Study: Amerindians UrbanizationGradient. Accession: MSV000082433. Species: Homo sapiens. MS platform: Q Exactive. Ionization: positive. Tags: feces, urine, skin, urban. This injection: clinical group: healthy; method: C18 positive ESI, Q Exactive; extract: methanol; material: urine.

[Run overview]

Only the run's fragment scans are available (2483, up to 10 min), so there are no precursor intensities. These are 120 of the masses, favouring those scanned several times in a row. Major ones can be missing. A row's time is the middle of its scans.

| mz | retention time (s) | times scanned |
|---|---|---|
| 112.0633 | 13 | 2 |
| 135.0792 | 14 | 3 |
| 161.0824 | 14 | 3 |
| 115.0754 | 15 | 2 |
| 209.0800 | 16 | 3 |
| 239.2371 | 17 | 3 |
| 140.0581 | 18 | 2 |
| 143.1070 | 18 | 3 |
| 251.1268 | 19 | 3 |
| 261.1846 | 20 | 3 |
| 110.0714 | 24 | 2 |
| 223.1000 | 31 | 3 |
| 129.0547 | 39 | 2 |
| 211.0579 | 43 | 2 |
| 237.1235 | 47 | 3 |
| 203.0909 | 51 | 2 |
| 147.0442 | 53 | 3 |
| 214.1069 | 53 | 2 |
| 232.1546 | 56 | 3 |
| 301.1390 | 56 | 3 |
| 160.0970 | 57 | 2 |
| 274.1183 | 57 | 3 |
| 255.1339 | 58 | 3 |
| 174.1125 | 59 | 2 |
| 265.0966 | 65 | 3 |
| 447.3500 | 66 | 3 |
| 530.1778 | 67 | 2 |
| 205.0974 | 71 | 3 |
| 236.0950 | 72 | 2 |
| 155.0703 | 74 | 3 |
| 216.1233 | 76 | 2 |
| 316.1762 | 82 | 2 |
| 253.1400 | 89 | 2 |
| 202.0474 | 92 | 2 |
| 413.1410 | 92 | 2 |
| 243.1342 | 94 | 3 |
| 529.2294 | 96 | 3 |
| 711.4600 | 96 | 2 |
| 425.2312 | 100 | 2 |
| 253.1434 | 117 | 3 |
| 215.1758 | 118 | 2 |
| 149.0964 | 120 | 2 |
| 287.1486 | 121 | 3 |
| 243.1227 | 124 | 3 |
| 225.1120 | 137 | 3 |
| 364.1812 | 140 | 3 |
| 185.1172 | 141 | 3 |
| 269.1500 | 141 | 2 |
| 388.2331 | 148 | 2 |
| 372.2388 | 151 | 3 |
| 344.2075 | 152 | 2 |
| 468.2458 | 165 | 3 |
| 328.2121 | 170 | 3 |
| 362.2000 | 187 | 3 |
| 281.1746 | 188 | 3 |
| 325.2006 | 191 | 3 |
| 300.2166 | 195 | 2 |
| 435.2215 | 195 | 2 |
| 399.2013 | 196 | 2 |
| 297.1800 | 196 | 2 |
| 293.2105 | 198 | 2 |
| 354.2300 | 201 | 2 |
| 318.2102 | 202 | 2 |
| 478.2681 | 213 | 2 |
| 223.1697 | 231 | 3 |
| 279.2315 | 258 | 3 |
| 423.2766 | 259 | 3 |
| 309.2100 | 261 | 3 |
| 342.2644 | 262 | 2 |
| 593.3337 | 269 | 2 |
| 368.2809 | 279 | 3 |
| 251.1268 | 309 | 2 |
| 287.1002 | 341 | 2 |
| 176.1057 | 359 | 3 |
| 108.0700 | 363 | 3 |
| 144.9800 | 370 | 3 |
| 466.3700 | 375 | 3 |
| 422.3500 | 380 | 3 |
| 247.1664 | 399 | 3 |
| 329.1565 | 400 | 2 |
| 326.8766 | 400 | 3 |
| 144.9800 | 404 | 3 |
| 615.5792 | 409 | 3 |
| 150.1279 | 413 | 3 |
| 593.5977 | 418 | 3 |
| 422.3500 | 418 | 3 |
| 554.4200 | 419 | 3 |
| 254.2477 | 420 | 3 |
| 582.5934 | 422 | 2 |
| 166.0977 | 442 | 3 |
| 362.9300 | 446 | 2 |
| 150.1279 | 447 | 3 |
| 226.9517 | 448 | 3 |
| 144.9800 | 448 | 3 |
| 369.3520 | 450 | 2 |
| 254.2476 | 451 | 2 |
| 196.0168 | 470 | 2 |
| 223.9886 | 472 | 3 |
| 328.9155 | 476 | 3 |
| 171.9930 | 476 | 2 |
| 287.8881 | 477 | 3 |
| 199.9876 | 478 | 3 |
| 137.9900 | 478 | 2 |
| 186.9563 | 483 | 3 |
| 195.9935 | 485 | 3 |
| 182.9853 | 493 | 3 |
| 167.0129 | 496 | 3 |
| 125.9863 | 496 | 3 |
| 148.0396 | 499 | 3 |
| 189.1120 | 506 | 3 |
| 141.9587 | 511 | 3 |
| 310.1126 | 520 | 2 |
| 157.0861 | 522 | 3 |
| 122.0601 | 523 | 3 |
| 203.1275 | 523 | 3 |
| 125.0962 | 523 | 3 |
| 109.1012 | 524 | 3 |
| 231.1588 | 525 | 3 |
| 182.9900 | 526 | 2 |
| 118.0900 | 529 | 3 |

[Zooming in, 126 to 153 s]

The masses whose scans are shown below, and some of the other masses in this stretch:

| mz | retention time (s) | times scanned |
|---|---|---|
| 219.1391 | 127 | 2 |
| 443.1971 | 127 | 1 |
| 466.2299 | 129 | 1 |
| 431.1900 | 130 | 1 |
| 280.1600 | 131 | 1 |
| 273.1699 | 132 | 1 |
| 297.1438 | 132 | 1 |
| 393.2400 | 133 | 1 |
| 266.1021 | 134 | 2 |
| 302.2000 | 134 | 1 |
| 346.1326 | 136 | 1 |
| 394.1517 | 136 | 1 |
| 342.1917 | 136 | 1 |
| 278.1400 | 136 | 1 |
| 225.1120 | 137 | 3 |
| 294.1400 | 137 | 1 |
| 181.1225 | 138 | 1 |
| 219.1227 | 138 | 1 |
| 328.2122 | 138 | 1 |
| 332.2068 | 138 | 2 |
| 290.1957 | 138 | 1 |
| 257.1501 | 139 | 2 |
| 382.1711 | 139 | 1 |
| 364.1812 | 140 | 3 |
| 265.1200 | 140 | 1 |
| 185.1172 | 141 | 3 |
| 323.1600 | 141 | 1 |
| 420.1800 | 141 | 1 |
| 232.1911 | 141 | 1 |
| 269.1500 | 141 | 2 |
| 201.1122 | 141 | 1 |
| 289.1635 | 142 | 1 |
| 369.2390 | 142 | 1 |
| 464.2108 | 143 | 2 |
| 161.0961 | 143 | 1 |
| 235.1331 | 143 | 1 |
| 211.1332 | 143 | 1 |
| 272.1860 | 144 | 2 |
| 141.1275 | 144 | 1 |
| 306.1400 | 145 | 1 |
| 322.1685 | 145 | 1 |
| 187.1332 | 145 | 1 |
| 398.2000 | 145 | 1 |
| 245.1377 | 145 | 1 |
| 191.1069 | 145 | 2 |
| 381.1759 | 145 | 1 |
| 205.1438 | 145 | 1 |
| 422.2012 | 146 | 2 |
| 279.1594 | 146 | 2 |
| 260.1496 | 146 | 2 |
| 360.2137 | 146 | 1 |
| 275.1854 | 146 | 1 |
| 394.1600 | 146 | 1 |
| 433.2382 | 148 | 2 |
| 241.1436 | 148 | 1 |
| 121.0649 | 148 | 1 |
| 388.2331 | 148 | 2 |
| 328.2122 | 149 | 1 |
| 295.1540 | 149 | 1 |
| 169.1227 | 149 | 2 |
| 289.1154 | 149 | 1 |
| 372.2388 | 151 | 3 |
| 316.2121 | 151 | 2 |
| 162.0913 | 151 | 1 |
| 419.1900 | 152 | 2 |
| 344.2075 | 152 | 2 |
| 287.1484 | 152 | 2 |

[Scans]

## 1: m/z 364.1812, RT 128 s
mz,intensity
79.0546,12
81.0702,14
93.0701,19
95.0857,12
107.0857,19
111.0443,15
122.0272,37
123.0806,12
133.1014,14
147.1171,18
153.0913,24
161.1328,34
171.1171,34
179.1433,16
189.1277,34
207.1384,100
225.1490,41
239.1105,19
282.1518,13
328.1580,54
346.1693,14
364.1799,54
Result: Ion C16H30NO6S+, likely [M+H]+ of C16H29NO6S; structure open.
Annotated peaks: m/z 79.0546 C6H7+; m/z 81.0702 C6H9+; m/z 93.0701 C7H9+; m/z 95.0857 C7H11+; m/z 107.0857 C8H11+; m/z 111.0443 C6H7O2+; m/z 122.0272 C3H8NO2S+; m/z 123.0806 C8H11O+; m/z 147.1171 C11H15+; m/z 153.0913 C9H13O2+; m/z 161.1328 C12H17+; m/z 171.1171 C13H15+; m/z 179.1433 C12H19O+; m/z 189.1277 C13H17O+; m/z 207.1384 C13H19O2+; m/z 225.1490 C13H21O3+; m/z 239.1105 C13H19O2S+; m/z 282.1518 C15H24NO2S+; m/z 328.1580 C16H26NO4S+; m/z 346.1693 C16H28NO5S+; m/z 364.1799 C16H30NO6S+ (precursor)

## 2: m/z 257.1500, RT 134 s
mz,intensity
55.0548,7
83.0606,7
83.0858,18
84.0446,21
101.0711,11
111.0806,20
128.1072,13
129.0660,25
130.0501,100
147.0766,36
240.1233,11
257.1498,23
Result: Ion C12H21N2O4+, likely [M+H]+ of C12H20N2O4; structure open. Likely class: Carboxylic acids and derivatives.
Annotated peaks: m/z 55.0548 C4H7+; m/z 83.0606 C4H7N2+; m/z 83.0858 C6H11+; m/z 84.0446 C4H6NO+; m/z 101.0711 C4H9N2O+; m/z 111.0806 C7H11O+; m/z 128.1072 C7H14NO+; m/z 129.0660 C5H9N2O2+; m/z 130.0501 C5H8NO3+; m/z 147.0766 C5H11N2O3+; m/z 240.1233 C12H18NO4+; m/z 257.1498 C12H21N2O4+ (precursor)
Ranked candidates for C12H20N2O4 [M+H]+: N(2)-[(2E)-3-methylhex-2-enoyl]-glutamine, CCCC(C)=CC(=O)NC(CCC(N)=O)C(=O)O: 0.17; 5-amino-2-(hept-2-enoylamino)-5-oxopentanoic acid, CCCCC=CC(=O)NC(CCC(N)=O)C(=O)O (in silico): 0.06; something else: 0.77

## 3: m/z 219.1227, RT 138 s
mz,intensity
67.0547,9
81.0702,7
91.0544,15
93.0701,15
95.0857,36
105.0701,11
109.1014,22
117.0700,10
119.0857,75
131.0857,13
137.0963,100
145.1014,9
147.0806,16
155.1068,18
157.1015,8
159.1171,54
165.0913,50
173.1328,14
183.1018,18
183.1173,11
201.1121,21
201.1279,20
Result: Tentatively 4-hydroxydecanedioic acid, O=C(O)CCCCCC(O)CCC(=O)O or a related isomer (C10H18O5, [M+H]+). Likely class: Hydroxy acids and derivatives.
Annotated peaks: m/z 67.0547 C5H7+; m/z 81.0702 C6H9+; m/z 91.0544 C7H7+; m/z 93.0701 C7H9+; m/z 95.0857 C7H11+; m/z 105.0701 C8H9+; m/z 109.1014 C8H13+; m/z 117.0700 C9H9+; m/z 119.0857 C9H11+; m/z 137.0963 C9H13O+; m/z 147.0806 C10H11O+; m/z 155.1068 C9H15O2+; m/z 165.0913 C10H13O2+; m/z 183.1018 C10H15O3+; m/z 201.1121 C10H17O4+

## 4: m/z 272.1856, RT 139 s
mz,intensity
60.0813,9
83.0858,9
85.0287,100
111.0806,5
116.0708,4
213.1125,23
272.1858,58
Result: Lipid: CAR 7:1 (C14H25NO4, [M+H]+). The chain is known only by its carbons and double bonds.
Annotated peaks: m/z 60.0813 C3H10N+; m/z 83.0858 C6H11+; m/z 85.0287 C4H5O2+; m/z 111.0806 C7H11O+; m/z 116.0708 C5H10NO2+; m/z 213.1125 C11H17O4+; m/z 272.1858 C14H26NO4+ (precursor)

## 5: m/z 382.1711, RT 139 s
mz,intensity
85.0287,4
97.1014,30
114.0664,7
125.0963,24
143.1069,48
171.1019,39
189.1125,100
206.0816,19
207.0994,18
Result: Ion C15H28NO10+, likely [M+NH4]+ of C15H24O10; structure open.
Annotated peaks: m/z 85.0287 C4H5O2+; m/z 97.1014 C7H13+; m/z 125.0963 C8H13O+; m/z 143.1069 C8H15O2+; m/z 171.1019 C9H15O3+; m/z 189.1125 C9H17O4+; m/z 206.0816 C11H12NO3+

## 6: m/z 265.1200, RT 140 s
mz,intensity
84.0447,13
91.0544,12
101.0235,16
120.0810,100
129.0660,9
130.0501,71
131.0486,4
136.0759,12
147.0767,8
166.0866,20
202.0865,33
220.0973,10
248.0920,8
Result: Ion C13H17N2O4+, likely [M+H]+ of C13H16N2O4; structure open.
Annotated peaks: m/z 84.0447 C4H6NO+; m/z 91.0544 C7H7+; m/z 101.0235 C4H5O3+; m/z 120.0810 C8H10N+; m/z 129.0660 C5H9N2O2+; m/z 130.0501 C5H8NO3+; m/z 131.0486 C9H7O+; m/z 136.0759 C8H10NO+; m/z 147.0767 C5H11N2O3+; m/z 166.0866 C9H12NO2+; m/z 202.0865 C12H12NO2+; m/z 220.0973 C12H14NO3+; m/z 248.0920 C13H14NO4+

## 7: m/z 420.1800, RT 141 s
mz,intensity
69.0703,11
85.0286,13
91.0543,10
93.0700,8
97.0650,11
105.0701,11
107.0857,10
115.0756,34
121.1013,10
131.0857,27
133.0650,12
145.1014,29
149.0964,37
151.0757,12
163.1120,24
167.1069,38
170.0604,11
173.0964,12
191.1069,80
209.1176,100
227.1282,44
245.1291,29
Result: By mass alone: 145.1014 C11H13+, 131.0857 C10H11+, 107.0857 C8H11+, 105.0701 C8H9+, 93.0700 C7H9+, 91.0543 C7H7+, 85.0286 C4H5O2+, 69.0703 C5H9+. Tentative formulas, best first: C25H26NO5+ 0.42; C17H30N3O7S+ 0.11. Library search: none.

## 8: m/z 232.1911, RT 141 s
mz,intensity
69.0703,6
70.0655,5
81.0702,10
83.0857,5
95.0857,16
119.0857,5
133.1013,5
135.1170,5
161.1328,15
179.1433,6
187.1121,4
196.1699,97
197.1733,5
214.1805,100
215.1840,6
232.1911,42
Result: Ion C12H26NO3+, likely [M+H]+ of C12H25NO3; structure open.
Annotated peaks: m/z 69.0703 C5H9+; m/z 70.0655 C4H8N+; m/z 81.0702 C6H9+; m/z 83.0857 C6H11+; m/z 95.0857 C7H11+; m/z 119.0857 C9H11+; m/z 135.1170 C10H15+; m/z 161.1328 C12H17+; m/z 179.1433 C12H19O+; m/z 196.1699 C12H22NO+; m/z 214.1805 C12H24NO2+; m/z 232.1911 C12H26NO3+ (precursor)

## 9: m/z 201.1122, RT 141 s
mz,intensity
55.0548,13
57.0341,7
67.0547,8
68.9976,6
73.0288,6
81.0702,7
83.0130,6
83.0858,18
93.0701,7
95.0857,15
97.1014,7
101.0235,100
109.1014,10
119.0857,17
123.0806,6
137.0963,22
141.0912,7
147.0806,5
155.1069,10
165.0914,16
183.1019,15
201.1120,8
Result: Comes out with scan 3, and together they fit one molecule, C10H18O5, as [M+H]+ there and [M+H-H2O]+ here. That would make the ion C10H17O4+.
Annotated peaks: m/z 55.0548 C4H7+; m/z 57.0341 C3H5O+; m/z 67.0547 C5H7+; m/z 68.9976 C3HO2+; m/z 73.0288 C3H5O2+; m/z 81.0702 C6H9+; m/z 83.0130 C4H3O2+; m/z 83.0858 C6H11+; m/z 93.0701 C7H9+; m/z 95.0857 C7H11+; m/z 97.1014 C7H13+; m/z 101.0235 C4H5O3+; m/z 109.1014 C8H13+; m/z 119.0857 C9H11+; m/z 123.0806 C8H11O+; m/z 137.0963 C9H13O+; m/z 141.0912 C8H13O2+; m/z 147.0806 C10H11O+; m/z 155.1069 C9H15O2+; m/z 165.0914 C10H13O2+; m/z 183.1019 C10H15O3+; m/z 201.1120 C10H17O4+ (precursor)

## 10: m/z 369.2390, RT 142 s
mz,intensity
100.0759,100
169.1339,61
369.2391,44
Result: Best ion formula, uncertain: C19H33N2O5+.
Annotated peaks: m/z 100.0759 C5H10NO+; m/z 169.1339 C9H17N2O+; m/z 369.2391 C19H33N2O5+ (precursor)

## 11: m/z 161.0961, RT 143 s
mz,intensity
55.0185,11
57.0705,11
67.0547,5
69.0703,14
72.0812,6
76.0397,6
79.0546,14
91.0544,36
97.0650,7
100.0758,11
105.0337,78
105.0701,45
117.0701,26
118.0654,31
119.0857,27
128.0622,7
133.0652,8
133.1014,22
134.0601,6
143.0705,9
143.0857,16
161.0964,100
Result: Composition C11H13O+; not identified further.
Annotated peaks: m/z 55.0185 C3H3O+; m/z 57.0705 C4H9+; m/z 67.0547 C5H7+; m/z 69.0703 C5H9+; m/z 79.0546 C6H7+; m/z 91.0544 C7H7+; m/z 97.0650 C6H9O+; m/z 105.0337 C7H5O+; m/z 105.0701 C8H9+; m/z 117.0701 C9H9+; m/z 119.0857 C9H11+; m/z 133.0652 C9H9O+; m/z 143.0857 C11H11+; m/z 161.0964 C11H13O+ (precursor)

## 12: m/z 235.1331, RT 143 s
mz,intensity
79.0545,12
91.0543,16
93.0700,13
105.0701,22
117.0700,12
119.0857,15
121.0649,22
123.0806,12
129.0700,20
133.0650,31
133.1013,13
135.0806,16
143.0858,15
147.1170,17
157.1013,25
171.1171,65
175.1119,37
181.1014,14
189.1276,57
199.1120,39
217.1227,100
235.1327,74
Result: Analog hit: parthenolide | C=C1C(=O)OC2C1CCC(C)=CCCC1(C)OC21 | [M+H]+ | delta -14.0157 | -CH2. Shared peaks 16, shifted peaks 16. Likely C14H18O3, observed as [M+H]+. Suggests one CH2 fewer (demethylated form or lower homolog). Treat the relationship as a lead only.
Annotated peaks: m/z 79.0545 C6H7+; m/z 91.0543 C7H7+; m/z 93.0700 C7H9+; m/z 105.0701 C8H9+; m/z 117.0700 C9H9+; m/z 119.0857 C9H11+; m/z 121.0649 C8H9O+; m/z 123.0806 C8H11O+; m/z 129.0700 C10H9+; m/z 133.0650 C9H9O+; m/z 143.0858 C11H11+; m/z 147.1170 C11H15+; m/z 157.1013 C12H13+; m/z 171.1171 C13H15+; m/z 175.1119 C12H15O+; m/z 181.1014 C14H13+; m/z 189.1276 C13H17O+; m/z 199.1120 C14H15O+; m/z 217.1227 C14H17O2+; m/z 235.1327 C14H19O3+ (precursor)

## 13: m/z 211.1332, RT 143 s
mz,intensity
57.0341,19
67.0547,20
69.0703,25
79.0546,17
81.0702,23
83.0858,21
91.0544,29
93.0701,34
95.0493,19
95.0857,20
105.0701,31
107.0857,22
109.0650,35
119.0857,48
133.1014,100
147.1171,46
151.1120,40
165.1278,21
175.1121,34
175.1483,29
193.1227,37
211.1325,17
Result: Composition C12H19O3+; not identified further.
Annotated peaks: m/z 57.0341 C3H5O+; m/z 67.0547 C5H7+; m/z 69.0703 C5H9+; m/z 79.0546 C6H7+; m/z 81.0702 C6H9+; m/z 83.0858 C6H11+; m/z 91.0544 C7H7+; m/z 93.0701 C7H9+; m/z 95.0493 C6H7O+; m/z 95.0857 C7H11+; m/z 105.0701 C8H9+; m/z 107.0857 C8H11+; m/z 109.0650 C7H9O+; m/z 119.0857 C9H11+; m/z 147.1171 C11H15+; m/z 151.1120 C10H15O+; m/z 165.1278 C11H17O+; m/z 175.1121 C12H15O+; m/z 193.1227 C12H17O2+; m/z 211.1325 C12H19O3+ (precursor)

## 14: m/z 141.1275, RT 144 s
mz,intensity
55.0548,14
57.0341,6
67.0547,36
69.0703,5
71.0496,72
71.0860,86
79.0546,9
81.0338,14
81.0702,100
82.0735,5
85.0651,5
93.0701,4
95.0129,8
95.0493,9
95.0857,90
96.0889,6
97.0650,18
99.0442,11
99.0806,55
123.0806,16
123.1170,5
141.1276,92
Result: Composition C9H17O+; not identified further.
Annotated peaks: m/z 55.0548 C4H7+; m/z 57.0341 C3H5O+; m/z 67.0547 C5H7+; m/z 69.0703 C5H9+; m/z 71.0496 C4H7O+; m/z 71.0860 C5H11+; m/z 79.0546 C6H7+; m/z 81.0702 C6H9+; m/z 85.0651 C5H9O+; m/z 93.0701 C7H9+; m/z 95.0857 C7H11+; m/z 97.0650 C6H9O+; m/z 99.0806 C6H11O+; m/z 123.1170 C9H15+; m/z 141.1276 C9H17O+ (precursor)

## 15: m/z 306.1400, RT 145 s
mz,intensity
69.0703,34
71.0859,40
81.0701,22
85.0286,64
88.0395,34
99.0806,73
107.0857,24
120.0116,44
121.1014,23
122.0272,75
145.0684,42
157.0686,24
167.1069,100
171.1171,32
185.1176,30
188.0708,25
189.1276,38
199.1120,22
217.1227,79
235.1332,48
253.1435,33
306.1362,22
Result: By mass alone: 88.0395 C3H6NO2+, 85.0286 C4H5O2+, 81.0701 C6H9+, 71.0859 C5H11+, 69.0703 C5H9+. No formula scored well. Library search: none.

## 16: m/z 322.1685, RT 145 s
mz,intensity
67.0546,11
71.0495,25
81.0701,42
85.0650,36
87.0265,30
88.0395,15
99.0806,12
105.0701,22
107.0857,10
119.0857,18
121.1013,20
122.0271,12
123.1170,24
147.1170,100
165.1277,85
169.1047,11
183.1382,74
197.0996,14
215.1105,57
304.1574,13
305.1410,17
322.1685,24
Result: Ion C14H28NO5S+, likely [M+H]+ of C14H27NO5S; structure open. Likely class: Carboxylic acids and derivatives.
Annotated peaks: m/z 67.0546 C5H7+; m/z 71.0495 C4H7O+; m/z 81.0701 C6H9+; m/z 85.0650 C5H9O+; m/z 87.0265 C4H7S+; m/z 88.0395 C3H6NO2+; m/z 99.0806 C6H11O+; m/z 105.0701 C8H9+; m/z 107.0857 C8H11+; m/z 119.0857 C9H11+; m/z 122.0271 C3H8NO2S+; m/z 123.1170 C9H15+; m/z 147.1170 C11H15+; m/z 165.1277 C11H17O+; m/z 169.1047 C10H17S+; m/z 183.1382 C11H19O2+; m/z 197.0996 C11H17OS+; m/z 215.1105 C11H19O2S+; m/z 304.1574 C14H26NO4S+; m/z 305.1410 C14H25O5S+; m/z 322.1685 C14H28NO5S+ (precursor)

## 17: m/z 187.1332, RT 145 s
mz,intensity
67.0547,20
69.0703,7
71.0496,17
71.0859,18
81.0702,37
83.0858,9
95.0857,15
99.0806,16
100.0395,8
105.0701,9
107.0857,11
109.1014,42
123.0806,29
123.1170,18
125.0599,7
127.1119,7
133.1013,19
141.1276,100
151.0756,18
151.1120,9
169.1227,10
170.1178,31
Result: Ion C10H19O3+, likely [M+H]+ of C10H18O3; structure open.
Annotated peaks: m/z 67.0547 C5H7+; m/z 69.0703 C5H9+; m/z 71.0496 C4H7O+; m/z 71.0859 C5H11+; m/z 81.0702 C6H9+; m/z 83.0858 C6H11+; m/z 95.0857 C7H11+; m/z 99.0806 C6H11O+; m/z 105.0701 C8H9+; m/z 107.0857 C8H11+; m/z 109.1014 C8H13+; m/z 123.0806 C8H11O+; m/z 123.1170 C9H15+; m/z 125.0599 C7H9O2+; m/z 127.1119 C8H15O+; m/z 141.1276 C9H17O+; m/z 151.1120 C10H15O+; m/z 169.1227 C10H17O2+

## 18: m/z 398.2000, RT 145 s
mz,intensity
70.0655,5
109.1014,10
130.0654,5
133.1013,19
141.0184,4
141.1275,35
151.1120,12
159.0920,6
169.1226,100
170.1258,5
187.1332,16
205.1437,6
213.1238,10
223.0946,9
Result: Ion C16H32NO10+, likely [M+NH4]+ of C16H28O10; structure open.
Annotated peaks: m/z 109.1014 C8H13+; m/z 141.0184 C6H5O4+; m/z 141.1275 C9H17O+; m/z 151.1120 C10H15O+; m/z 169.1226 C10H17O2+; m/z 187.1332 C10H19O3+; m/z 205.1437 C10H21O4+

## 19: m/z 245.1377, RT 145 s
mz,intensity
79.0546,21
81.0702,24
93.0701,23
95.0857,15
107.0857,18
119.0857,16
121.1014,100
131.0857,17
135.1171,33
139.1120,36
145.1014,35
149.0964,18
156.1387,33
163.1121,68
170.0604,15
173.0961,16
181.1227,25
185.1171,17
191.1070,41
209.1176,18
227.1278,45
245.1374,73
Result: Ion C12H21O5+, likely [M+H]+ of C12H20O5; structure open.
Annotated peaks: m/z 79.0546 C6H7+; m/z 81.0702 C6H9+; m/z 93.0701 C7H9+; m/z 95.0857 C7H11+; m/z 107.0857 C8H11+; m/z 119.0857 C9H11+; m/z 131.0857 C10H11+; m/z 135.1171 C10H15+; m/z 139.1120 C9H15O+; m/z 145.1014 C11H13+; m/z 149.0964 C10H13O+; m/z 163.1121 C11H15O+; m/z 173.0961 C12H13O+; m/z 181.1227 C11H17O2+; m/z 185.1171 C10H17O3+; m/z 191.1070 C12H15O2+; m/z 209.1176 C12H17O3+; m/z 227.1278 C12H19O4+; m/z 245.1374 C12H21O5+ (precursor)

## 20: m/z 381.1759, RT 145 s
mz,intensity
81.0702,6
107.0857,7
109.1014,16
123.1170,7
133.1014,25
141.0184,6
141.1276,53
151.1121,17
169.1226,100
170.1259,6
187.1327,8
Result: Elutes with scan 18, and the two masses fit one molecule, C16H28O10, as [M+NH4]+ there and [M+H]+ here. So this ion is probably C16H29O10+.
Annotated peaks: m/z 81.0702 C6H9+; m/z 107.0857 C8H11+; m/z 109.1014 C8H13+; m/z 123.1170 C9H15+; m/z 141.0184 C6H5O4+; m/z 141.1276 C9H17O+; m/z 151.1121 C10H15O+; m/z 169.1226 C10H17O2+; m/z 187.1327 C10H19O3+

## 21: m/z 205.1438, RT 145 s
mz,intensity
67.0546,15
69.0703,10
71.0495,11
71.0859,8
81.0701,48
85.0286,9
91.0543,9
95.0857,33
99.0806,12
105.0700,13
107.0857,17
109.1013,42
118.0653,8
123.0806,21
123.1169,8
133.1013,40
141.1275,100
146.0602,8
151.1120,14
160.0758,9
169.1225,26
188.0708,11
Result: Ion C10H21O4+, likely [M+H]+ of C10H20O4; structure open.
Annotated peaks: m/z 67.0546 C5H7+; m/z 69.0703 C5H9+; m/z 71.0495 C4H7O+; m/z 71.0859 C5H11+; m/z 81.0701 C6H9+; m/z 85.0286 C4H5O2+; m/z 91.0543 C7H7+; m/z 95.0857 C7H11+; m/z 99.0806 C6H11O+; m/z 105.0700 C8H9+; m/z 107.0857 C8H11+; m/z 109.1013 C8H13+; m/z 123.0806 C8H11O+; m/z 123.1169 C9H15+; m/z 141.1275 C9H17O+; m/z 151.1120 C10H15O+; m/z 169.1225 C10H17O2+

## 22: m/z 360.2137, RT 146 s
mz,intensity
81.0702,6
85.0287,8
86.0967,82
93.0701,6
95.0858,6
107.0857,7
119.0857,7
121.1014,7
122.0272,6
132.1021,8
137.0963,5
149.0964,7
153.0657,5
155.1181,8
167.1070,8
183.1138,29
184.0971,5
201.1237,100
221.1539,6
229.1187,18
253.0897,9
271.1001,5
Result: Tentatively Asp-Ile-Ile, CCC(C)C(NC(=O)C(NC(=O)C(N)CC(=O)O)C(C)CC)C(=O)O or a related isomer (C16H29N3O6, [M+H]+).
Annotated peaks: m/z 81.0702 C6H9+; m/z 85.0287 C4H5O2+; m/z 86.0967 C5H12N+; m/z 93.0701 C7H9+; m/z 95.0858 C7H11+; m/z 107.0857 C8H11+; m/z 119.0857 C9H11+; m/z 132.1021 C6H14NO2+; m/z 137.0963 C9H13O+; m/z 149.0964 C10H13O+; m/z 153.0657 C7H9N2O2+; m/z 155.1181 C8H15N2O+; m/z 167.1070 C10H15O2+; m/z 183.1138 C9H15N2O2+; m/z 184.0971 C9H14NO3+; m/z 201.1237 C9H17N2O3+; m/z 221.1539 C14H21O2+; m/z 229.1187 C10H17N2O4+

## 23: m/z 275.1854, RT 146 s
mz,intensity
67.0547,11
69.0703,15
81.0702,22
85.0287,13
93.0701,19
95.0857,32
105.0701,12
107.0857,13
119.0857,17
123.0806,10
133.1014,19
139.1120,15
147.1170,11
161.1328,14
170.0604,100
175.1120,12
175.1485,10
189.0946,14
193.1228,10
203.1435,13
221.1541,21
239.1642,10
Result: Ion C14H27O5+, likely [M+H]+ of C14H26O5; structure open.
Annotated peaks: m/z 67.0547 C5H7+; m/z 69.0703 C5H9+; m/z 81.0702 C6H9+; m/z 85.0287 C4H5O2+; m/z 93.0701 C7H9+; m/z 95.0857 C7H11+; m/z 105.0701 C8H9+; m/z 107.0857 C8H11+; m/z 119.0857 C9H11+; m/z 123.0806 C8H11O+; m/z 139.1120 C9H15O+; m/z 147.1170 C11H15+; m/z 161.1328 C12H17+; m/z 175.1120 C12H15O+; m/z 175.1485 C13H19+; m/z 193.1228 C12H17O2+; m/z 203.1435 C14H19O+; m/z 221.1541 C14H21O2+; m/z 239.1642 C14H23O3+

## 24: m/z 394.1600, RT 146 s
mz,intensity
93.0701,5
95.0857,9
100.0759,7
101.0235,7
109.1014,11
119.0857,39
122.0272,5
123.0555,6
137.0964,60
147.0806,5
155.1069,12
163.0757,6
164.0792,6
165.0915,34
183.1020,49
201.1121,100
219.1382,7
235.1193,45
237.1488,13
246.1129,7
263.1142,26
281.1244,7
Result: By mass alone: 119.0857 C9H11+, 109.1014 C8H13+, 101.0235 C4H5O3+, 95.0857 C7H11+, 93.0701 C7H9+. Tentative formulas, best first: C18H24N3O7+ 0.13. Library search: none.

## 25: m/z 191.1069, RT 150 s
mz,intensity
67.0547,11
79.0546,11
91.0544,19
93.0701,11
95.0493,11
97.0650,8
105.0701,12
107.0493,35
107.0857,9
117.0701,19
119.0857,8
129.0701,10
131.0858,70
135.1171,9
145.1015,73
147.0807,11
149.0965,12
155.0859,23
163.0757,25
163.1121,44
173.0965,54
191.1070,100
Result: Composition C12H15O2+; not identified further.
Annotated peaks: m/z 67.0547 C5H7+; m/z 79.0546 C6H7+; m/z 91.0544 C7H7+; m/z 93.0701 C7H9+; m/z 95.0493 C6H7O+; m/z 97.0650 C6H9O+; m/z 105.0701 C8H9+; m/z 107.0493 C7H7O+; m/z 107.0857 C8H11+; m/z 117.0701 C9H9+; m/z 119.0857 C9H11+; m/z 129.0701 C10H9+; m/z 131.0858 C10H11+; m/z 135.1171 C10H15+; m/z 145.1015 C11H13+; m/z 147.0807 C10H11O+; m/z 149.0965 C10H13O+; m/z 155.0859 C12H11+; m/z 163.0757 C10H11O2+; m/z 163.1121 C11H15O+; m/z 173.0965 C12H13O+; m/z 191.1070 C12H15O2+ (precursor)

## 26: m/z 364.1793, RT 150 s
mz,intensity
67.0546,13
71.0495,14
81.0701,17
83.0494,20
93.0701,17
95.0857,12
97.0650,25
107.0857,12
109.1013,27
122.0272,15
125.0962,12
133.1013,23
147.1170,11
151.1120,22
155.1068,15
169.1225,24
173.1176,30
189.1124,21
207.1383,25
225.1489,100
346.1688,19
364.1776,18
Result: Ion C16H30NO6S+, likely [M+H]+ of C16H29NO6S; structure open.
Annotated peaks: m/z 67.0546 C5H7+; m/z 71.0495 C4H7O+; m/z 81.0701 C6H9+; m/z 83.0494 C5H7O+; m/z 93.0701 C7H9+; m/z 95.0857 C7H11+; m/z 97.0650 C6H9O+; m/z 107.0857 C8H11+; m/z 109.1013 C8H13+; m/z 122.0272 C3H8NO2S+; m/z 125.0962 C8H13O+; m/z 147.1170 C11H15+; m/z 151.1120 C10H15O+; m/z 155.1068 C9H15O2+; m/z 169.1225 C10H17O2+; m/z 173.1176 C9H17O3+; m/z 189.1124 C9H17O4+; m/z 207.1383 C13H19O2+; m/z 225.1489 C13H21O3+; m/z 346.1688 C16H28NO5S+; m/z 364.1776 C16H30NO6S+ (precursor)

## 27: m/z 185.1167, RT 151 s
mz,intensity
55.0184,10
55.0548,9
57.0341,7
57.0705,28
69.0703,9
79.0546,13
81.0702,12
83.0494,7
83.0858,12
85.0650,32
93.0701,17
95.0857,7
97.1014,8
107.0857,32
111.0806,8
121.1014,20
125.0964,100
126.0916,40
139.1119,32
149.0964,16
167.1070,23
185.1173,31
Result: Composition C10H17O3+; not identified further.
Annotated peaks: m/z 55.0184 C3H3O+; m/z 55.0548 C4H7+; m/z 57.0341 C3H5O+; m/z 57.0705 C4H9+; m/z 69.0703 C5H9+; m/z 79.0546 C6H7+; m/z 81.0702 C6H9+; m/z 83.0494 C5H7O+; m/z 83.0858 C6H11+; m/z 85.0650 C5H9O+; m/z 93.0701 C7H9+; m/z 95.0857 C7H11+; m/z 97.1014 C7H13+; m/z 107.0857 C8H11+; m/z 111.0806 C7H11O+; m/z 125.0964 C8H13O+; m/z 139.1119 C9H15O+; m/z 149.0964 C10H13O+; m/z 167.1070 C10H15O2+; m/z 185.1173 C10H17O3+ (precursor)

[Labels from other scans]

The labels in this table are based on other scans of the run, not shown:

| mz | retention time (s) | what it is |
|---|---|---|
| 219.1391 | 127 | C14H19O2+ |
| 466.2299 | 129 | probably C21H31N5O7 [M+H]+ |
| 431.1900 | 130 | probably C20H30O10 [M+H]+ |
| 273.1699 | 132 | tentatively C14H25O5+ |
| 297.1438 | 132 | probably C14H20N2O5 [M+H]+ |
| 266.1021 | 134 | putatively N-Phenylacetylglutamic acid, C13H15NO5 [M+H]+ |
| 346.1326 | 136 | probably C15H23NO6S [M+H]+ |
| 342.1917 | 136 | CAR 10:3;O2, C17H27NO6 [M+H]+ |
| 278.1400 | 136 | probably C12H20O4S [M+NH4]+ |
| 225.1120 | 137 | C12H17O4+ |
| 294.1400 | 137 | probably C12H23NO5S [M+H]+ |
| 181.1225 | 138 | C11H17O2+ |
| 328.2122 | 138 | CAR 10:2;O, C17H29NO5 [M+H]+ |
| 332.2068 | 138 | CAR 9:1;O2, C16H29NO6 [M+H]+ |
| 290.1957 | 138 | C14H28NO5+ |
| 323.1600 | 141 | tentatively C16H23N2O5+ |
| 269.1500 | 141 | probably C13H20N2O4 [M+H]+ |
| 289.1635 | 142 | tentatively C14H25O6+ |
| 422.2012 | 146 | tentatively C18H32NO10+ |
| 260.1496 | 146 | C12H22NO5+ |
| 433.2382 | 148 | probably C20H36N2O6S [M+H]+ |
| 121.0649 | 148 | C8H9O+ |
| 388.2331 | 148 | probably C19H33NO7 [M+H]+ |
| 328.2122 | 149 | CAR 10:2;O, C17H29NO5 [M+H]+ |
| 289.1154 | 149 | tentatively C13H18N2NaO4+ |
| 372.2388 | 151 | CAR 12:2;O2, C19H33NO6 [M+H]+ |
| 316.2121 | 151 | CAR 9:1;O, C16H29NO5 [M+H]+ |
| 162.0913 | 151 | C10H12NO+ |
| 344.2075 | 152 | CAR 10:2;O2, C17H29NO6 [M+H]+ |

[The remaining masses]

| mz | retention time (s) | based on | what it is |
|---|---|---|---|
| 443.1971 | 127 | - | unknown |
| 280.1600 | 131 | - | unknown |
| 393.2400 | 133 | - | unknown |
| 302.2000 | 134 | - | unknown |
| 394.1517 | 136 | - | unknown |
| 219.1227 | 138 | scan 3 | tentatively 4-hydroxydecanedioic acid or an isomer, C10H18O5 [M+H]+ |
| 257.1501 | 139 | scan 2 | probably C12H20N2O4 [M+H]+ |
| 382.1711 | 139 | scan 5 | probably C15H24O10 [M+NH4]+ |
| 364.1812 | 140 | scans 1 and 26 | probably C16H29NO6S [M+H]+ |
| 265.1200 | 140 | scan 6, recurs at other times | probably C13H16N2O4 [M+H]+ (perhaps background, or a peak's tail) |
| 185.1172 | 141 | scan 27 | C10H17O3+ |
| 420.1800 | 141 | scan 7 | unknown |
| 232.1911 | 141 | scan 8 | probably C12H25NO3 [M+H]+ |
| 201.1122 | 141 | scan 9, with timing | probably [M+H-H2O]+ of the molecule that gives 219.1227 (tentatively 4-hydroxydecanedioic acid or an isomer) |
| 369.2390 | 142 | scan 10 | tentatively C19H33N2O5+ |
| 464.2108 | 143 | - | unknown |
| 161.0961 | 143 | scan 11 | C11H13O+ |
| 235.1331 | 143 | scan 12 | probably C14H18O3 [M+H]+ |
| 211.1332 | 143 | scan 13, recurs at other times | C12H19O3+ (perhaps background, or a peak's tail) |
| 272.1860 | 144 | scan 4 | CAR 7:1, C14H25NO4 [M+H]+ |
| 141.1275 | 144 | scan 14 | C9H17O+ |
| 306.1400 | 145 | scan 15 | unknown |
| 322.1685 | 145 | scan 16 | probably C14H27NO5S [M+H]+ |
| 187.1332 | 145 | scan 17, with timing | probably [M+H-H2O]+ of the molecule that gives 205.1438 (C10H20O4) |
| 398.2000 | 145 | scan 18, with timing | probably [M+NH4]+ of the molecule that gives 381.1759 (C16H28O10) |
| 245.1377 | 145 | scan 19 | probably C12H20O5 [M+H]+ |
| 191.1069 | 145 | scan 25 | C12H15O2+ |
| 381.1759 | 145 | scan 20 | probably C16H28O10 [M+H]+ |
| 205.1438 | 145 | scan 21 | probably C10H20O4 [M+H]+ |
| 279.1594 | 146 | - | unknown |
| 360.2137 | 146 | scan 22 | tentatively Asp-Ile-Ile or an isomer, C16H29N3O6 [M+H]+ |
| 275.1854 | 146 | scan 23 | probably C14H26O5 [M+H]+ |
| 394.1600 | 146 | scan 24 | unknown |
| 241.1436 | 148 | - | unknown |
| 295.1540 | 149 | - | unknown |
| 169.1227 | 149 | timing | probably [M+H-2H2O]+ of the molecule that gives 205.1438 (C10H20O4) |
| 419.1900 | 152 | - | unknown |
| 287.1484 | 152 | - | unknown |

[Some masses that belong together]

- At 138 s, 2 masses probably come from one molecule, tentatively 4-hydroxydecanedioic acid or an isomer (C10H18O5): 219.1227 [M+H]+ and 201.1122 [M+H-H2O]+.
- At 145 s, 2 masses probably come from one molecule, C16H28O10: 381.1759 [M+H]+ and 398.2000 [M+NH4]+.
- At 145 s, 3 masses probably come from one molecule, C10H20O4: 205.1438 [M+H]+, 187.1332 [M+H-H2O]+ and 169.1227 [M+H-2H2O]+.